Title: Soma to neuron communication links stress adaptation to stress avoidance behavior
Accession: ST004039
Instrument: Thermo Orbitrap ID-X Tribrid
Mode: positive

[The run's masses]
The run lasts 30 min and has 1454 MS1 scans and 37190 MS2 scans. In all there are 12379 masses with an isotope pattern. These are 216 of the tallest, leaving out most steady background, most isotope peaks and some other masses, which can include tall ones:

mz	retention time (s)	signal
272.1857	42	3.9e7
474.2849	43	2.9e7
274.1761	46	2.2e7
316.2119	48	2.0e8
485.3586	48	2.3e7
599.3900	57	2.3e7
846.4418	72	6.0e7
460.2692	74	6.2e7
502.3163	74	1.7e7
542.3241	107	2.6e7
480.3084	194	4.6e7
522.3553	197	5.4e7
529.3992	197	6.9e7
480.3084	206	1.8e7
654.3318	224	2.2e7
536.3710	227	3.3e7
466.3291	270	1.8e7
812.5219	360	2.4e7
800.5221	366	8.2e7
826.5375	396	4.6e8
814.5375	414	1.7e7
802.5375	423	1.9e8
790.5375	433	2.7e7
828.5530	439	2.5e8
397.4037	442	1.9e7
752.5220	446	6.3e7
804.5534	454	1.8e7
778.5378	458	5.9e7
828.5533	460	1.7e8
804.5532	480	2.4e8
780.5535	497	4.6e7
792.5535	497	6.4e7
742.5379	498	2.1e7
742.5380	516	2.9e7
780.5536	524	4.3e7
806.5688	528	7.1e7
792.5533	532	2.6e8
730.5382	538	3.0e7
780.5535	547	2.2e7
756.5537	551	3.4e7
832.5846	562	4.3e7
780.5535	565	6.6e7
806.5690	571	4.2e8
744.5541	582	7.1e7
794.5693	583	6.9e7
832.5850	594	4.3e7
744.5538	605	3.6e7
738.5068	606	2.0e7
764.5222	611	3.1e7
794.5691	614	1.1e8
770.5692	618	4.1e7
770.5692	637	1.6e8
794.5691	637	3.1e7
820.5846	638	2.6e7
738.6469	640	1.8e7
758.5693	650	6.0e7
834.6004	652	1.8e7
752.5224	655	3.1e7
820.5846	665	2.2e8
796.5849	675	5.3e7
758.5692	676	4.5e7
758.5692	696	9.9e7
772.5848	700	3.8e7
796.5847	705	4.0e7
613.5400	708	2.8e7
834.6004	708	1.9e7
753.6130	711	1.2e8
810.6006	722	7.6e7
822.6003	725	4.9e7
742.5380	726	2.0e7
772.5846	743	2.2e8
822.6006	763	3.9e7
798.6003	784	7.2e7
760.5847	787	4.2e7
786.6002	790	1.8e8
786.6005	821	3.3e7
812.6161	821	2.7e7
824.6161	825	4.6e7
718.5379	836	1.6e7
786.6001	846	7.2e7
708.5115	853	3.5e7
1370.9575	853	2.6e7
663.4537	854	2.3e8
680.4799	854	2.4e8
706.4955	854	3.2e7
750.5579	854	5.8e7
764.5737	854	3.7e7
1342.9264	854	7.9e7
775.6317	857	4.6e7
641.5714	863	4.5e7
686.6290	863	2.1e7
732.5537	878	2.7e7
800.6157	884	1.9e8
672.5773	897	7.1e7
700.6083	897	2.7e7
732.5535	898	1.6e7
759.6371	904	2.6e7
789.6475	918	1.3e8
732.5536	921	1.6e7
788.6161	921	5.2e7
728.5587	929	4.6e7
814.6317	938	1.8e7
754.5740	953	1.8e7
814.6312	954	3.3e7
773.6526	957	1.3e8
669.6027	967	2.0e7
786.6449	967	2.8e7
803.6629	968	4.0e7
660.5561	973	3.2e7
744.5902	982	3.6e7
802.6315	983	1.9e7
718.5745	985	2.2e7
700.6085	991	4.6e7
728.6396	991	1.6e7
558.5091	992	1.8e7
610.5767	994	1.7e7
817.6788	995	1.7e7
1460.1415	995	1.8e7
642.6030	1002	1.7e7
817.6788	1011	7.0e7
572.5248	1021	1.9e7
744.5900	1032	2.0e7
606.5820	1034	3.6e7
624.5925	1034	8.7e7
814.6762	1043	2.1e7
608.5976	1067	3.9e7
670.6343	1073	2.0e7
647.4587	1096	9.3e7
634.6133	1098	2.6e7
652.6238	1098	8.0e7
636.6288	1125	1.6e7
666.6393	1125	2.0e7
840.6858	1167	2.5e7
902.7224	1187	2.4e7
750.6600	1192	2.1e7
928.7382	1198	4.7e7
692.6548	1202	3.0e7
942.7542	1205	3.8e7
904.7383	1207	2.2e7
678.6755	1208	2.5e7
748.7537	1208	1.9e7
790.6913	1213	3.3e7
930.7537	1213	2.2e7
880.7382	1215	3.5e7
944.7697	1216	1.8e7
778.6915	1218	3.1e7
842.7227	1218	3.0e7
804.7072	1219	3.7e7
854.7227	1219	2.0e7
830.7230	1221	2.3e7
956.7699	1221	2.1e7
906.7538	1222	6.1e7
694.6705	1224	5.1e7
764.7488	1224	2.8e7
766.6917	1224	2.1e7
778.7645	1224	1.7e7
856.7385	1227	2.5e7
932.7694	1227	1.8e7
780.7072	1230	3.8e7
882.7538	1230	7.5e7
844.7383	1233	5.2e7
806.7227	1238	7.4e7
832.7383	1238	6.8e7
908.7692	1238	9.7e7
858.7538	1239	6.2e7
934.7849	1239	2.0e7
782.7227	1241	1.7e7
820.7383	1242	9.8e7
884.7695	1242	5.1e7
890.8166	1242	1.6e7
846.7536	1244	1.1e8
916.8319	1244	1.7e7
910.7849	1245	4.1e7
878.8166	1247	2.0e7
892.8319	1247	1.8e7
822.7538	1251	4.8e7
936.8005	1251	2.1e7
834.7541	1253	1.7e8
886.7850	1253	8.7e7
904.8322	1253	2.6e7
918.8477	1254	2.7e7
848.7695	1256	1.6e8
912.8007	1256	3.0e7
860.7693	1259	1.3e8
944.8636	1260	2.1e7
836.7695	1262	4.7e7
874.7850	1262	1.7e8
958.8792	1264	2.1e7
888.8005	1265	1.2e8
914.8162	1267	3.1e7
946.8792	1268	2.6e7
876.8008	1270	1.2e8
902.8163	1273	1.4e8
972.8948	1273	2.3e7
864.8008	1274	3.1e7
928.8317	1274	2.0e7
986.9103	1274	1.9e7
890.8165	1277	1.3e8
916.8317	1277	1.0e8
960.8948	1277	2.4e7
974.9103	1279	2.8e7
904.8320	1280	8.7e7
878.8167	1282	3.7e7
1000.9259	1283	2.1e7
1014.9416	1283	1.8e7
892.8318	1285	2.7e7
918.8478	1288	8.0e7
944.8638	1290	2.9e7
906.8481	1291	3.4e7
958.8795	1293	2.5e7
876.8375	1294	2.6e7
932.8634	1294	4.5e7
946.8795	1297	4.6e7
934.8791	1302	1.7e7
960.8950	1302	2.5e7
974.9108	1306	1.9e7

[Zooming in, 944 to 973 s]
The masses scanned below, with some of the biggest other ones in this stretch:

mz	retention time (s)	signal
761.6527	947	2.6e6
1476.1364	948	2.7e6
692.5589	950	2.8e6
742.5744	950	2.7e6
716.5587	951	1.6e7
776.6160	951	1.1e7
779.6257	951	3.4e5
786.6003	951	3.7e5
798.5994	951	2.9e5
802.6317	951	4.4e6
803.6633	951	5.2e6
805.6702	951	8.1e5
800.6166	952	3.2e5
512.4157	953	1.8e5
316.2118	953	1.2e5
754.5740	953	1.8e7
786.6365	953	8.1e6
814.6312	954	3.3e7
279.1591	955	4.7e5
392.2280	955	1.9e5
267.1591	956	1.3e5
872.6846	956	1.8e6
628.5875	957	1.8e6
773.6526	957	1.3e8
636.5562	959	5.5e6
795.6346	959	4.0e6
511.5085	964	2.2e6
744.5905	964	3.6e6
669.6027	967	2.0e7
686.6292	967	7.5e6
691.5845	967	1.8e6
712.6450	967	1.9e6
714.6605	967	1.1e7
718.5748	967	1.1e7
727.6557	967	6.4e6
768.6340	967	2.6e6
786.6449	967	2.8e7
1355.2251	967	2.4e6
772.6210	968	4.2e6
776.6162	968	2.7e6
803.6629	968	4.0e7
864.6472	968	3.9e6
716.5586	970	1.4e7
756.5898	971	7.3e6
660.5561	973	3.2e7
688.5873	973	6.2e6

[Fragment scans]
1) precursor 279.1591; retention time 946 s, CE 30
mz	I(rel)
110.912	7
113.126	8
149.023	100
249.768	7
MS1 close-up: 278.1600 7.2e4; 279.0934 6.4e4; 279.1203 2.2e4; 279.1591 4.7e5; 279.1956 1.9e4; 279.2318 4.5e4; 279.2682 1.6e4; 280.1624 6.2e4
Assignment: Best ion formula, uncertain: C16H23O4+. Class: Benzene and substituted derivatives.
Structure candidates for C16H22O4 [M+H]+, most likely first:
- Dibutyl phthalate, CCCCOC(=O)c1ccccc1C(=O)OCCCC: 26%
- Octyl hydrogen phthalate, CCCCCCCCOC(=O)c1ccccc1C(=O)O: 4%
- Diisobutyl phthalate, CC(C)COC(=O)c1ccccc1C(=O)OCC(C)C: 4%
- MEHP, CCCCC(CC)COC(=O)c1ccccc1C(=O)O: 3%
- other: 63%
Fragment ions:
- 149.023: C8H5O3+

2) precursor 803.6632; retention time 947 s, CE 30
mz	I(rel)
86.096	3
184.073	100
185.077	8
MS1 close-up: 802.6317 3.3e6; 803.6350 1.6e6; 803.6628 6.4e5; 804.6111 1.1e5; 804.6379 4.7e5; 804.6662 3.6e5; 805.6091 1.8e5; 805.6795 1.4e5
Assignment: Best ion formula, uncertain: C45H92N2O7P+. The spectrum may be mixed.
Fragment ions:
- 184.073: C5H15NO4P+

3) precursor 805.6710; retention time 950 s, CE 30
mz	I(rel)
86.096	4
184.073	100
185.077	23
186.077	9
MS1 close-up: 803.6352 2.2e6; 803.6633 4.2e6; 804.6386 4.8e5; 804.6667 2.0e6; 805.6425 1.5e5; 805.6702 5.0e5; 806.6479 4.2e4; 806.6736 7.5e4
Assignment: Best ion formula, uncertain: C45H92N2O7P+. The selected precursor is its M+2 isotope peak.

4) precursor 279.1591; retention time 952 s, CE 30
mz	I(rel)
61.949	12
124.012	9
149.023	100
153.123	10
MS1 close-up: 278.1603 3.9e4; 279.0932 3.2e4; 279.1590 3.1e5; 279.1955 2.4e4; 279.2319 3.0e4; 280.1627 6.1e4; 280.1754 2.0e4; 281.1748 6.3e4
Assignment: Best ion formula, uncertain: C16H23O4+. Class: Benzene and substituted derivatives.
Structure candidates for C16H22O4 [M+H]+, most likely first:
- Dibutyl phthalate, CCCCOC(=O)c1ccccc1C(=O)OCCCC: 26%
- Diisobutyl phthalate, CC(C)COC(=O)c1ccccc1C(=O)OCC(C)C: 5%
- Octyl hydrogen phthalate, CCCCCCCCOC(=O)c1ccccc1C(=O)O: 5%
- other: 64%
Fragment ions:
- 149.023: C8H5O3+

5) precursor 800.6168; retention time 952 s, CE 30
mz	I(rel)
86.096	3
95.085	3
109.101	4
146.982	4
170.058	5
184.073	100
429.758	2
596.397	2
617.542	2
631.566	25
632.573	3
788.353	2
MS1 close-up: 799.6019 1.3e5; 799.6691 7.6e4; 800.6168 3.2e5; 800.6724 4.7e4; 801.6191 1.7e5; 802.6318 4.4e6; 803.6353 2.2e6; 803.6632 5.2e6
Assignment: Tentatively CCCCCC=CCC=CCCCCCCCC(=O)OC(COC(=O)CCCCCCCCCCCCCCCCCCC)COP(=O)(O)OCCN(C)C or a related isomer (C45H86NO8P, [M+H]+). Class: Glycerophospholipids.
Fragment ions:
- 631.566: C41H75O4+
- 184.073: C5H15NO4P+
- 170.058: C4H13NO4P+

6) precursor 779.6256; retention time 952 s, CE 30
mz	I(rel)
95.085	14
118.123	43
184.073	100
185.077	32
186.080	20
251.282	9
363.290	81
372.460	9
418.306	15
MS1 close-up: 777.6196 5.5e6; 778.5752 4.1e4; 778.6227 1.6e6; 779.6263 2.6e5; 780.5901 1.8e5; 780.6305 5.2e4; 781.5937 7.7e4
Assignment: By mass alone: 118.123 C6H16NO+, 95.085 C7H11+. Formula: undetermined. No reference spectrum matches.

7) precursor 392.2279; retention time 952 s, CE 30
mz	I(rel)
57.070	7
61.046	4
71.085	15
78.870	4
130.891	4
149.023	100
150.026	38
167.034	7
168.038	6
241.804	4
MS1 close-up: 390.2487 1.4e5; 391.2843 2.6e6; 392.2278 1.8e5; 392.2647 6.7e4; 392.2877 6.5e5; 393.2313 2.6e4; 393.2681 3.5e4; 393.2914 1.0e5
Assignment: Best ion formula, uncertain: C18H34NO8+. The call may need more than this one scan. The spectrum may be mixed.
Fragment ions:
- 167.034: C8H7O4+
- 149.023: C8H5O3+
- 71.085: C5H11+
- 57.070: C4H9+

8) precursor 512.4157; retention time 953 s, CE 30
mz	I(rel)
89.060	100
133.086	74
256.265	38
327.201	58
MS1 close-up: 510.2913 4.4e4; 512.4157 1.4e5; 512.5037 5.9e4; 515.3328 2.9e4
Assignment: Ion C26H58NO8+, likely [M+NH4]+ of C26H54O8; structure open. Class: Organooxygen compounds.
Structure candidates for C26H54O8 [M+NH4]+, most likely first:
- Dodecylheptaglycol, CCCCCCCCCCCCOCCOCCOCCOCCOCCOCCOCCO: 34%
- CCCCCCOCCOCCOCCOCCOCCOCCOCCOCCCCCC: 9%
- CCCCCCCOCCOCCOCCOCCOCCOCCOCCOCCCCC: 7%
- other: 50%
Fragment ions:
- 327.201: C14H31O8+
- 133.086: C6H13O3+
- 89.060: C4H9O2+

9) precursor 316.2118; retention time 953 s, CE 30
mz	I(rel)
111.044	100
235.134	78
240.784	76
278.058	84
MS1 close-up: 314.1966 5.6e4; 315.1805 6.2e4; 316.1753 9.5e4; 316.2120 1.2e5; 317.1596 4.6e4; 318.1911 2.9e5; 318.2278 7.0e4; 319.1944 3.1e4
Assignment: Best ion formula, uncertain: C16H30NO5+.

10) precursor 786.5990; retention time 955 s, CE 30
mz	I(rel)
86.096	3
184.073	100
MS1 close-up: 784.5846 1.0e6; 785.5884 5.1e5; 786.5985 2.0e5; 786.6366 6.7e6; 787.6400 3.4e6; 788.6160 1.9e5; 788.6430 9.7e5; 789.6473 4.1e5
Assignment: Composition C44H85NO8P+; not identified further. Class: Glycerophospholipids.
Fragment ions:
- 184.073: C5H15NO4P+

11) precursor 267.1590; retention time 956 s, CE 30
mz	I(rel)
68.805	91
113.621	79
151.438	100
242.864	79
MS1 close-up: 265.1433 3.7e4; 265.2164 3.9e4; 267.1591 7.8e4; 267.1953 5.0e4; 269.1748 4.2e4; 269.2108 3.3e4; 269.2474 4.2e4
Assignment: Best ion formula, uncertain: C15H23O4+. A better scan would help confirm this. Some main peaks are unassigned, so the spectrum may be mixed.

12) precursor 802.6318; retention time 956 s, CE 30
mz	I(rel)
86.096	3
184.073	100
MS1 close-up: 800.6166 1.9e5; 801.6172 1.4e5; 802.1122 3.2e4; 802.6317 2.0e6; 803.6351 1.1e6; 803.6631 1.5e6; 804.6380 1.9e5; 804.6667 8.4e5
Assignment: [M+H]+ of PC 37:1, C45H88NO8P.
Fragment ions:
- 184.073: C5H15NO4P+

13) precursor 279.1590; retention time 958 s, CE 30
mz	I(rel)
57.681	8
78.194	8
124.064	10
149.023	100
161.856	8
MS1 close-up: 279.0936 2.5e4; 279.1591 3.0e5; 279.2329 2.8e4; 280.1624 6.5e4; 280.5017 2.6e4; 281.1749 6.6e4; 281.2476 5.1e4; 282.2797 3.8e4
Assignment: Composition C16H23O4+; not identified further. Class: Benzene and substituted derivatives.
Structure candidates for C16H22O4 [M+H]+, most likely first:
- Dibutyl phthalate, CCCCOC(=O)c1ccccc1C(=O)OCCCC: 26%
- Octyl hydrogen phthalate, CCCCCCCCOC(=O)c1ccccc1C(=O)O: 5%
- Diisobutyl phthalate, CC(C)COC(=O)c1ccccc1C(=O)OCC(C)C: 5%
- other: 64%
Fragment ions:
- 149.023: C8H5O3+

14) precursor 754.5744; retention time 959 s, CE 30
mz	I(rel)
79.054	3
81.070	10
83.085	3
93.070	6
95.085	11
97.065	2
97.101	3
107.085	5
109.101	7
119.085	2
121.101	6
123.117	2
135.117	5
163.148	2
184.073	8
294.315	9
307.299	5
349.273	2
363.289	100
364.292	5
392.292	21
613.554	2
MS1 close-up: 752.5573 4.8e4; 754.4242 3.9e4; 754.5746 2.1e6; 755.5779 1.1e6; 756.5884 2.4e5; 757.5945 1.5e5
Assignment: Composition C43H81NO7P+; not identified further. Class: Glycerophospholipids.
Fragment ions:
- 392.292: C20H43NO4P+
- 363.289: C23H39O3+
- 307.299: C21H39O+
- 294.315: C20H40N+
- 184.073: C5H15NO4P+
- 135.117: C10H15+
- 121.101: C9H13+
- 109.101: C8H13+
- 107.085: C8H11+
- 95.085: C7H11+
- 93.070: C7H9+
- 81.070: C6H9+

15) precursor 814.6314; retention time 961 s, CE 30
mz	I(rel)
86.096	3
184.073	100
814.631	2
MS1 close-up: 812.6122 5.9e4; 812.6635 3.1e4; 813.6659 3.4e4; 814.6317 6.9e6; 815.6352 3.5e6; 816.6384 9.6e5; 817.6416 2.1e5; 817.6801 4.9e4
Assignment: Ion C46H89NO8P+, likely [M+H]+ of C46H88NO8P; structure open. Class: Glycerophospholipids.
Fragment ions:
- 814.631: precursor
- 184.073: C5H15NO4P+

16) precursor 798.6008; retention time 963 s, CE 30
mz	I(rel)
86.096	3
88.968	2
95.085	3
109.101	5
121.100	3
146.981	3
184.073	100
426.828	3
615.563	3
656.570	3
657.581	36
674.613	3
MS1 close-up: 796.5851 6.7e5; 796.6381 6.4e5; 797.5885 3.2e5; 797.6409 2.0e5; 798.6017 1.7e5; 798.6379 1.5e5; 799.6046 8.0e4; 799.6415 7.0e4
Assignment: Composition C45H85NO8P+; not identified further. Class: Glycerophospholipids.
Fragment ions:
- 657.581: C43H77O4+
- 184.073: C5H15NO4P+
- 109.101: C8H13+

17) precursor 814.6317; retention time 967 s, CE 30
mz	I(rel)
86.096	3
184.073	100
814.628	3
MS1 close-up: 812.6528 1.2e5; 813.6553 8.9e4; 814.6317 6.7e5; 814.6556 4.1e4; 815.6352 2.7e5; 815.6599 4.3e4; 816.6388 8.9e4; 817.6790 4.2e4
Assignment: Level 3: PC 38:2 | C46H88NO8P | [M+H]+.
Fragment ions:
- 814.628: precursor
- 184.073: C5H15NO4P+

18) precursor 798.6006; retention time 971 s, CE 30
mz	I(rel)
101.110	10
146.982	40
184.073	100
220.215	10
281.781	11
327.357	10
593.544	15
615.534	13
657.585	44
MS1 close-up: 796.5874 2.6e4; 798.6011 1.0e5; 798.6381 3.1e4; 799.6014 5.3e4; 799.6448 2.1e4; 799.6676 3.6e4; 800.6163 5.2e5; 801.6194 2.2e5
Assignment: Composition C45H85NO8P+; not identified further. Class: Glycerophospholipids. A better scan would help confirm this.
Fragment ions:
- 615.534: C40H71O4+
- 184.073: C5H15NO4P+

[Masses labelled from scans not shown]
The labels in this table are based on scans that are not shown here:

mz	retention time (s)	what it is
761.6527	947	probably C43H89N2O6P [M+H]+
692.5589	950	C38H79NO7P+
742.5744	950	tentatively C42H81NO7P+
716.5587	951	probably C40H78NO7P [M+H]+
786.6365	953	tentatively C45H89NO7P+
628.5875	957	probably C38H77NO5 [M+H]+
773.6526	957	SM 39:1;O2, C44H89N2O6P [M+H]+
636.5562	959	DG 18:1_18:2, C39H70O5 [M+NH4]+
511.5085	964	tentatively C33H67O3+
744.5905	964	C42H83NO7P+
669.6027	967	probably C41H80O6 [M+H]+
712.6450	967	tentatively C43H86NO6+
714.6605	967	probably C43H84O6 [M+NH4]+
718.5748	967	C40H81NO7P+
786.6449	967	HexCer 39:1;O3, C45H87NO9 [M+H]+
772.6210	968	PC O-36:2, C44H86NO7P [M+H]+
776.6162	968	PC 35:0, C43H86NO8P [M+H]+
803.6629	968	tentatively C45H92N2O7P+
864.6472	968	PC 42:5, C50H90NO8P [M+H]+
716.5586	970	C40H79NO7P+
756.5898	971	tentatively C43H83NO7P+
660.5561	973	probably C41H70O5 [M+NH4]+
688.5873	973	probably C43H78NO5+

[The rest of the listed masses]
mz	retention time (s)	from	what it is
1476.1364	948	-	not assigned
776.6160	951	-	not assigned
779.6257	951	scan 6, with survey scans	probably an isotope peak of 776.6160
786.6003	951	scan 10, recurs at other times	C44H85NO8P+ (perhaps background, or a peak's tail)
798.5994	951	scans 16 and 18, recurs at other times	C45H85NO8P+ (perhaps background, or a peak's tail)
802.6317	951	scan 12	PC 37:1, C45H88NO8P [M+H]+
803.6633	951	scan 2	tentatively C45H92N2O7P+ (the spectrum may be mixed)
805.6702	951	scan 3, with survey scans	probably an isotope peak of 803.6633
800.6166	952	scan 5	tentatively CCCCCC=CCC=CCCCCCCCC(=O)OC(COC(=O)CCCCCCCCCCCCCCCCCCC)COP(=O)(O)OCCN(C)C or an isomer, C45H86NO8P [M+H]+
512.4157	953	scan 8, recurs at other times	probably C26H54O8 [M+NH4]+ (perhaps background, or a peak's tail)
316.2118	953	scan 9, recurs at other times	tentatively C16H30NO5+ (perhaps background, or a peak's tail)
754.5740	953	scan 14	C43H81NO7P+
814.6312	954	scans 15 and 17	PC 38:2, C46H88NO8P [M+H]+
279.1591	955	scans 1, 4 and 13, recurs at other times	tentatively C16H23O4+ (perhaps background, or a peak's tail)
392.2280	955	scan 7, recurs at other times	tentatively C18H34NO8+ (the spectrum may be mixed) (perhaps background, or a peak's tail)
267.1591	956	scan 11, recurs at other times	tentatively C15H23O4+ (the spectrum may be mixed) (perhaps background, or a peak's tail)
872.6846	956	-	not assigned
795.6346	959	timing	probably [M+Na]+ of the molecule that gives 773.6526 (SM 39:1;O2)
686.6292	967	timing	probably [M+NH4]+ of the molecule that gives 669.6027 (C41H80O6)
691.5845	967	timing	probably [M+Na]+ of the molecule that gives 669.6027 (C41H80O6)
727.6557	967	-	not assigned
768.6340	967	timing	probably [M+H-H2O]+ of the molecule that gives 786.6449 (HexCer 39:1;O3)
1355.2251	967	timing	probably [2M+NH4]+ of the molecule that gives 669.6027 (C41H80O6)

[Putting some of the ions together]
- At 957 s, 2 masses probably come from one molecule, SM 39:1;O2 (C44H89N2O6P): 773.6526 [M+H]+ and 795.6346 [M+Na]+.
- At 967 s, 2 masses probably come from one molecule, HexCer 39:1;O3 (C45H87NO9): 786.6449 [M+H]+ and 768.6340 [M+H-H2O]+.
- At 967 s, 4 masses probably come from one molecule, C41H80O6: 669.6027 [M+H]+, 691.5845 [M+Na]+, 686.6292 [M+NH4]+ and 1355.2251 [2M+NH4]+.